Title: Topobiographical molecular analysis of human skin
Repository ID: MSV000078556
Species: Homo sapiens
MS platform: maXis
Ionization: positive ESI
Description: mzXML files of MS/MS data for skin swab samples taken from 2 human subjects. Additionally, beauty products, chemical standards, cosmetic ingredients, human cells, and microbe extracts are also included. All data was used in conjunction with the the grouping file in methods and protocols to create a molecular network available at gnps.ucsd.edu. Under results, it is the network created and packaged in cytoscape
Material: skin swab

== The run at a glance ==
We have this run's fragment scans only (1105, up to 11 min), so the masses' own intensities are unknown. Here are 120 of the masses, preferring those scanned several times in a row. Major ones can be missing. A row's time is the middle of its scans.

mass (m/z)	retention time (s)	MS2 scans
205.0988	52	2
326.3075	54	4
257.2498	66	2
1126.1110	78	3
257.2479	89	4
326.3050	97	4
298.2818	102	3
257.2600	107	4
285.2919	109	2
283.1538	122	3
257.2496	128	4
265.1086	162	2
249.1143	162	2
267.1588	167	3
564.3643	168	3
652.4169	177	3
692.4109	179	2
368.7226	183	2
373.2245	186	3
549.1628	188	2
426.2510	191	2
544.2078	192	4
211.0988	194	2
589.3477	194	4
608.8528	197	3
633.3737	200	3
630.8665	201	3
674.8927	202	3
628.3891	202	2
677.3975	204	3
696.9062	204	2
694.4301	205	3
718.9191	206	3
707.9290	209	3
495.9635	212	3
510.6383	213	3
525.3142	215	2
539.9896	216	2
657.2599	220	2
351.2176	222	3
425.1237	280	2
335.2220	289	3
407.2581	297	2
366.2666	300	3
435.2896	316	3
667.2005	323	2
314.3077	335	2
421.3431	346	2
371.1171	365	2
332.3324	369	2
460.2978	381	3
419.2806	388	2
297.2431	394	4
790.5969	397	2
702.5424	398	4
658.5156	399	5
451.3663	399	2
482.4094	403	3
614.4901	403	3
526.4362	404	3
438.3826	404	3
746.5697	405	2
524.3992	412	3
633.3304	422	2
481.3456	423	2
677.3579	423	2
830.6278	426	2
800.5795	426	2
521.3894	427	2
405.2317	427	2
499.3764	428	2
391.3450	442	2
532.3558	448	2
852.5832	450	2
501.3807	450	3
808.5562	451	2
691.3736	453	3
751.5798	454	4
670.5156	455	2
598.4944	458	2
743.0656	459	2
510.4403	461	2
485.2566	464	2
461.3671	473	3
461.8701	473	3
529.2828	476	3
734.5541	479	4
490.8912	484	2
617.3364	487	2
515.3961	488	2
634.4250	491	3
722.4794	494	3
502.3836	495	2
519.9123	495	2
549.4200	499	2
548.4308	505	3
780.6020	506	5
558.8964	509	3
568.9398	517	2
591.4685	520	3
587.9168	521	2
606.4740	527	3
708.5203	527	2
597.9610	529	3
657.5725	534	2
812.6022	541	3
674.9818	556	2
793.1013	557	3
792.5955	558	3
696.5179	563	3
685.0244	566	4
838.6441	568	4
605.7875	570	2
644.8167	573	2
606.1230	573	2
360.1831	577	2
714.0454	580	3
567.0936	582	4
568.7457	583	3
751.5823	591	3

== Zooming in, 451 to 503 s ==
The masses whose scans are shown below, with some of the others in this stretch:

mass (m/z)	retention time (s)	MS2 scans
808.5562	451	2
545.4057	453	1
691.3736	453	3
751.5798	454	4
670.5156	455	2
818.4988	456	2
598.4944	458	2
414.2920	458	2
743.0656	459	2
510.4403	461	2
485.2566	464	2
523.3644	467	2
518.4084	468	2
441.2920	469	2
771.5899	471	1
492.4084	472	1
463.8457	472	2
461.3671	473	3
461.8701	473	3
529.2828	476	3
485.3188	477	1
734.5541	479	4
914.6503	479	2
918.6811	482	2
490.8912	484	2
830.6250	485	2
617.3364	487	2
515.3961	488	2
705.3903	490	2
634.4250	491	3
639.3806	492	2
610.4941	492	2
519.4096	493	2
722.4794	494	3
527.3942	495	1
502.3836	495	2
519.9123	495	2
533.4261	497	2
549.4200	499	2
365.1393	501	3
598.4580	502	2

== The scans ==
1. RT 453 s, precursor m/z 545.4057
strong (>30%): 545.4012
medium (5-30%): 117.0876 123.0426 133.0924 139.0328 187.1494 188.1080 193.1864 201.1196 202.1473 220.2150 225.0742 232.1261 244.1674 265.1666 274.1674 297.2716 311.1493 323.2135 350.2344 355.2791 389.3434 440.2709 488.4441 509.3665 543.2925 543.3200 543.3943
Tentative composition C28H58NaO8+. Another ion of the same compound would help confirm this.

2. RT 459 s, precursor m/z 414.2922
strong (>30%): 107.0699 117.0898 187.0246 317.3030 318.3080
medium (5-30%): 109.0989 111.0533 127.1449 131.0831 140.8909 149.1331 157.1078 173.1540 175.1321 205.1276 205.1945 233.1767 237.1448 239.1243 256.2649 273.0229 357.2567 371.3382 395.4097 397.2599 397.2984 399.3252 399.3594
Tentative composition C19H44NO6S+. This scan alone may not settle the call. (p = 0.67).
Peak assignments:
  397.2599 = C19H41O6S+ (loss of NH3)
  317.3030 = C19H41O3+ (loss of H3NO3S)
  256.2649 = C16H34NO+
  205.1945 = C15H25+
  175.1321 = C9H19O3+
  173.1540 = C10H21O2+
  149.1331 = C11H17+
  131.0831 = C10H11+
  117.0898 = C6H13O2+
  109.0989 = C8H13+
  107.0699 = C4H11O3+
Structure candidates for C19H40O6S [M+NH4]+, most likely first:
  0.30 2-(2-pentadecoxyethoxy)ethyl hydrogen sulfate, CCCCCCCCCCCCCCCOCCOCCOS(=O)(=O)O
  0.70 none of these

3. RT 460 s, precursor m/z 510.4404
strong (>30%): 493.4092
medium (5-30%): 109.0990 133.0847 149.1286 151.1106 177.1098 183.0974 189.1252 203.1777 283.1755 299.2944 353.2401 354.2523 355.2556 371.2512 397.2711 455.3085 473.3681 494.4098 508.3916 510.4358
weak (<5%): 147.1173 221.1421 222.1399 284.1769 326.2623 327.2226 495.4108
Likely formula C27H56O7 ([M+NH4]+, ion C27H60NO7+). This scan alone may not settle the call. (p = 0.73).
Peak assignments:
  510.4358 = C27H60NO7+ (precursor)
  493.4092 = C27H57O7+ (loss of NH3)
  283.1755 = C12H27O7+
  203.1777 = C15H23+
  189.1252 = C13H17O+
  151.1106 = C10H15O+
  147.1173 = C11H15+
  109.0990 = C8H13+
Structure candidates for C27H56O7 [M+NH4]+, most likely first:
  0.44 CCCCCCCCCCCCCCCOCCOCCOCCOCCOCCOCCO
  0.56 none of these

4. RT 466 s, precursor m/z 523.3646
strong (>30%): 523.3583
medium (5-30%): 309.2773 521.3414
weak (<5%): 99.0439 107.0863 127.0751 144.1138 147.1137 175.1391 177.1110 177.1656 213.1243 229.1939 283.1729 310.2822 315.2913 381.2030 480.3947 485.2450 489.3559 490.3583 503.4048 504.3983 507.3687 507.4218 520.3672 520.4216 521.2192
Tentative composition C28H52NaO7+. Another ion of the same compound would help confirm this.

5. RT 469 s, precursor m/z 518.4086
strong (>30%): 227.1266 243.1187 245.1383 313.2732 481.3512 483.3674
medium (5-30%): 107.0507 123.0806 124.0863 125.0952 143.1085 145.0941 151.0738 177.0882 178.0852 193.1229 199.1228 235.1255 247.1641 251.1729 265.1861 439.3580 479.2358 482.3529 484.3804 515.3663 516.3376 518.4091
Tentative composition C28H56NO7+.
Peak assignments:
  483.3674 = C28H51O6+ (loss of H2O + NH3)
  313.2732 = C19H37O3+
  245.1383 = C12H21O5+
  243.1187 = C12H19O5+
  227.1266 = C12H19O4+
  193.1229 = C12H17O2+
  178.0852 = C10H12NO2+
  177.0882 = C11H13O2+
  151.0738 = C9H11O2+
  125.0952 = C8H13O+
  123.0806 = C8H11O+

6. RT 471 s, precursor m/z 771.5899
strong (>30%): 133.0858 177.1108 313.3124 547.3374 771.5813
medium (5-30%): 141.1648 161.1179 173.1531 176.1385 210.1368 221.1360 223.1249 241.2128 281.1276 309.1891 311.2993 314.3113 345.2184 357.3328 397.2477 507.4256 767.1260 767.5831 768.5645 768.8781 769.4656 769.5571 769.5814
Tentative composition C40H83O13+. Another ion of the same compound would help confirm this.

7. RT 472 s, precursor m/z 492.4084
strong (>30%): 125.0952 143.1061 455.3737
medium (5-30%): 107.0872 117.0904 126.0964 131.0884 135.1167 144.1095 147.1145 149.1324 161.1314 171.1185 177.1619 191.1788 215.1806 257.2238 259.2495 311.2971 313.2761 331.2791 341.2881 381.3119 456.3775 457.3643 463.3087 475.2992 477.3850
Tentative composition C30H54NO4+. This scan alone may not settle the call. (p = 0.64).
Peak assignments:
  457.3643 = C30H49O3+ (loss of H2O + NH3)
  456.3775 = C30H50NO2+ (loss of 2 H2O)
  381.3119 = C27H41O+
  331.2791 = C19H39O4+
  257.2238 = C19H29+
  215.1806 = C16H23+
  191.1788 = C14H23+
  177.1619 = C13H21+
  161.1314 = C12H17+
  149.1324 = C11H17+
  147.1145 = C11H15+
  143.1061 = C8H15O2+
  135.1167 = C10H15+
  125.0952 = C8H13O+
  117.0904 = C6H13O2+

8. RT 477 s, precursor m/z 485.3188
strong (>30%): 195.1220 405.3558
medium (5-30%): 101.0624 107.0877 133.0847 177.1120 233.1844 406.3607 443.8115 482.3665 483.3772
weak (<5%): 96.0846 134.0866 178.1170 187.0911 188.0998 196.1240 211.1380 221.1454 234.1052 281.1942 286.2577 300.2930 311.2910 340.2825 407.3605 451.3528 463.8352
Likely formula C23H48O8S ([M+H]+, ion C23H49O8S+). (p = 0.94). Class: Organic sulfuric acids and derivatives.
Peak assignments:
  405.3558 = C23H49O5+ (loss of SO3)
  281.1942 = C13H29O6+
  195.1220 = C8H19O5+
  177.1120 = C8H17O4+
  133.0847 = C6H13O3+
Structure candidates for C23H48O8S [M+H]+, most likely first:
  0.52 CCCCCCCCCCCCCCCOCCOCCOCCOCCOS(=O)(=O)O
  0.48 none of these

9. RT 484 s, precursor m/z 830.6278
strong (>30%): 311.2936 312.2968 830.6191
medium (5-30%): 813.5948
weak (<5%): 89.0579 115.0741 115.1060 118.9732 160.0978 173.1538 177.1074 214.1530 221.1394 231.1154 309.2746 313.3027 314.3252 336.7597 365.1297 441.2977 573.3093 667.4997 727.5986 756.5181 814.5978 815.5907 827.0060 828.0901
[M+NH4]+ of C42H84O14; a weak lead is CCCCCCCCCCCCCCCCCC(=O)OCCOCCOCCOCCOCCOCCOCCOCCOCCOCCOCCOCCO or something close to it. (p = 0.68). Class: Fatty Acyls.
Peak assignments:
  830.6191 = C42H88NO14+ (precursor)
  813.5948 = C42H85O14+ (loss of NH3)
  311.2936 = C20H39O2+

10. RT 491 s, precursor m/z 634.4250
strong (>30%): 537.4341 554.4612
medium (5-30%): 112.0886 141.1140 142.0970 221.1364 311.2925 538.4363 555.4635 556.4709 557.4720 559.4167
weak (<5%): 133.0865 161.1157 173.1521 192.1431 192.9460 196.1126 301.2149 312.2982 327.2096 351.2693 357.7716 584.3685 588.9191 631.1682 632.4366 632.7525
Tentative composition C29H64NO11S+. This scan alone may not settle the call.

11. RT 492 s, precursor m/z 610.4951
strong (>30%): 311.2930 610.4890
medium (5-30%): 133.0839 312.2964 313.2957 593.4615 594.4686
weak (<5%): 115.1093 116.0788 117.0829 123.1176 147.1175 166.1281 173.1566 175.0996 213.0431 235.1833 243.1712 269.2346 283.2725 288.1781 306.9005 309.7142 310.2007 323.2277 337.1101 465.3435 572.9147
[M+NH4]+ of C32H64O9; a weak lead is CCCCCCCCCCCCCCCCCC(=O)OCCOCCOCCOCCOCCOCCOCCO or something close to it. (p = 0.53). Class: Fatty Acyls.
Peak assignments:
  610.4890 = C32H68NO9+ (precursor)
  593.4615 = C32H65O9+ (loss of NH3)
  311.2930 = C20H39O2+

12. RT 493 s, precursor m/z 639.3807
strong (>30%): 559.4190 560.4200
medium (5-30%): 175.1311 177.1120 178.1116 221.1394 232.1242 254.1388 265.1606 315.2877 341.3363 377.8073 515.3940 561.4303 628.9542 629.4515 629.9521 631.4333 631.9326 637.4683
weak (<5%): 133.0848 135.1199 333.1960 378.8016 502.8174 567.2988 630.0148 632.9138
Likely formula C29H60O11S ([M+Na]+, ion C29H60NaO11S+). This scan alone may not settle the call. (p = 0.82).
Peak assignments:
  559.4190 = C29H60NaO8+ (loss of SO3)
  515.3940 = C27H56NaO7+
  341.3363 = C22H45O2+
  315.2877 = C19H39O3+
  221.1394 = C10H21O5+
  177.1120 = C8H17O4+
  175.1311 = C9H19O3+
  133.0848 = C6H13O3+
Structure candidates for C29H60O11S [M+Na]+, most likely first:
  0.16 CCCCCCCCCCCCCCCOCCOCCOCCOCCOCCOCCOCCOS(=O)(=O)O (in silico)
  0.84 none of these

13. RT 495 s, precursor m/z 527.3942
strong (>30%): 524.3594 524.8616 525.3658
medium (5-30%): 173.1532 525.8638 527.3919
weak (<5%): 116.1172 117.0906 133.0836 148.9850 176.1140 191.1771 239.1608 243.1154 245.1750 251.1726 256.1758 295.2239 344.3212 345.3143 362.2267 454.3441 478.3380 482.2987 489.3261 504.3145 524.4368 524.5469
Tentative composition C28H56NaO7+. Another ion of the same compound would help confirm this. Much of the strong signal is not assigned to this ion.

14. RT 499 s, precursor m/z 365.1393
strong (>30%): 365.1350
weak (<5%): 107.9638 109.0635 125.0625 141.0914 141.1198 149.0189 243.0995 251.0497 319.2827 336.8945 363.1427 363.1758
Tentative composition C20H22NaO5+. Another ion of the same compound would help confirm this.

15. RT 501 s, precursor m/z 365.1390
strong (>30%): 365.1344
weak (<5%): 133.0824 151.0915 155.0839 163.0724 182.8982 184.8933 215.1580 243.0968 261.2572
Ion formula C20H22NaO5+; adduct and structure open. Another ion of the same compound would help confirm this.

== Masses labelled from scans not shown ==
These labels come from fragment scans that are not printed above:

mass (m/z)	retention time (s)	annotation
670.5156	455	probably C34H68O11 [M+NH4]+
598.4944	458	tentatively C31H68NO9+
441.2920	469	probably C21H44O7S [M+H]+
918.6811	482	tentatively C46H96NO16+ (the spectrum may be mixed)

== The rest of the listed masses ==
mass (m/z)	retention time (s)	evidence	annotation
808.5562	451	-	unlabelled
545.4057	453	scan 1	tentatively C28H58NaO8+
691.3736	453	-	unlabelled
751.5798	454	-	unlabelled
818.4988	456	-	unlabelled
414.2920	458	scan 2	tentatively C19H44NO6S+
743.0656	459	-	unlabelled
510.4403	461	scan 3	probably C27H56O7 [M+NH4]+
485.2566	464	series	probably an ethoxylated polymer, in a series 44.026 Da apart in neutral mass
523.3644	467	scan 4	tentatively C28H52NaO7+
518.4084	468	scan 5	tentatively C28H56NO7+
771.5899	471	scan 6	tentatively C40H83O13+
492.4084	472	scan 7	tentatively C30H54NO4+
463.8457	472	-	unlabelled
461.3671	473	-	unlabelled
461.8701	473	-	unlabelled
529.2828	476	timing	probably [M+2Na-H]+ of the molecule that gives 485.3188 (C23H48O8S)
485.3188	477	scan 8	probably C23H48O8S [M+H]+
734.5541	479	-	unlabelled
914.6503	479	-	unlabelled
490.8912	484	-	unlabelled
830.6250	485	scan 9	tentatively CCCCCCCCCCCCCCCCCC(=O)OCCOCCOCCOCCOCCOCCOCCOCCOCCOCCOCCOCCO or an isomer, C42H84O14 [M+NH4]+, usually a lab contaminant
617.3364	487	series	probably an ethoxylated polymer, in a series 44.026 Da apart in neutral mass
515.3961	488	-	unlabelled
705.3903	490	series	probably an ethoxylated polymer, in a series 44.026 Da apart in neutral mass
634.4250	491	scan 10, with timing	probably [M+NH4]+ of the molecule that gives 639.3806 (C29H60O11S)
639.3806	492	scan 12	probably C29H60O11S [M+Na]+
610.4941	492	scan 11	tentatively CCCCCCCCCCCCCCCCCC(=O)OCCOCCOCCOCCOCCOCCOCCO or an isomer, C32H64O9 [M+NH4]+, usually a lab contaminant
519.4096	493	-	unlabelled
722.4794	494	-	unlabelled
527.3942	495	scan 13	tentatively C28H56NaO7+ (the spectrum may be mixed)
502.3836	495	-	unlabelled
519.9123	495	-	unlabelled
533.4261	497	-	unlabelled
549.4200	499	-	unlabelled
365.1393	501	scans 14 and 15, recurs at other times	tentatively C20H22NaO5+ (perhaps background, or a peak's tail)
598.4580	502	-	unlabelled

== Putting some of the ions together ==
- At 477 s, 2 masses probably come from one molecule, C23H48O8S: 485.3188 [M+H]+ and 529.2828 [M+2Na-H]+.
- At 492 s, 2 masses probably come from one molecule, C29H60O11S: 639.3806 [M+Na]+ and 634.4250 [M+NH4]+.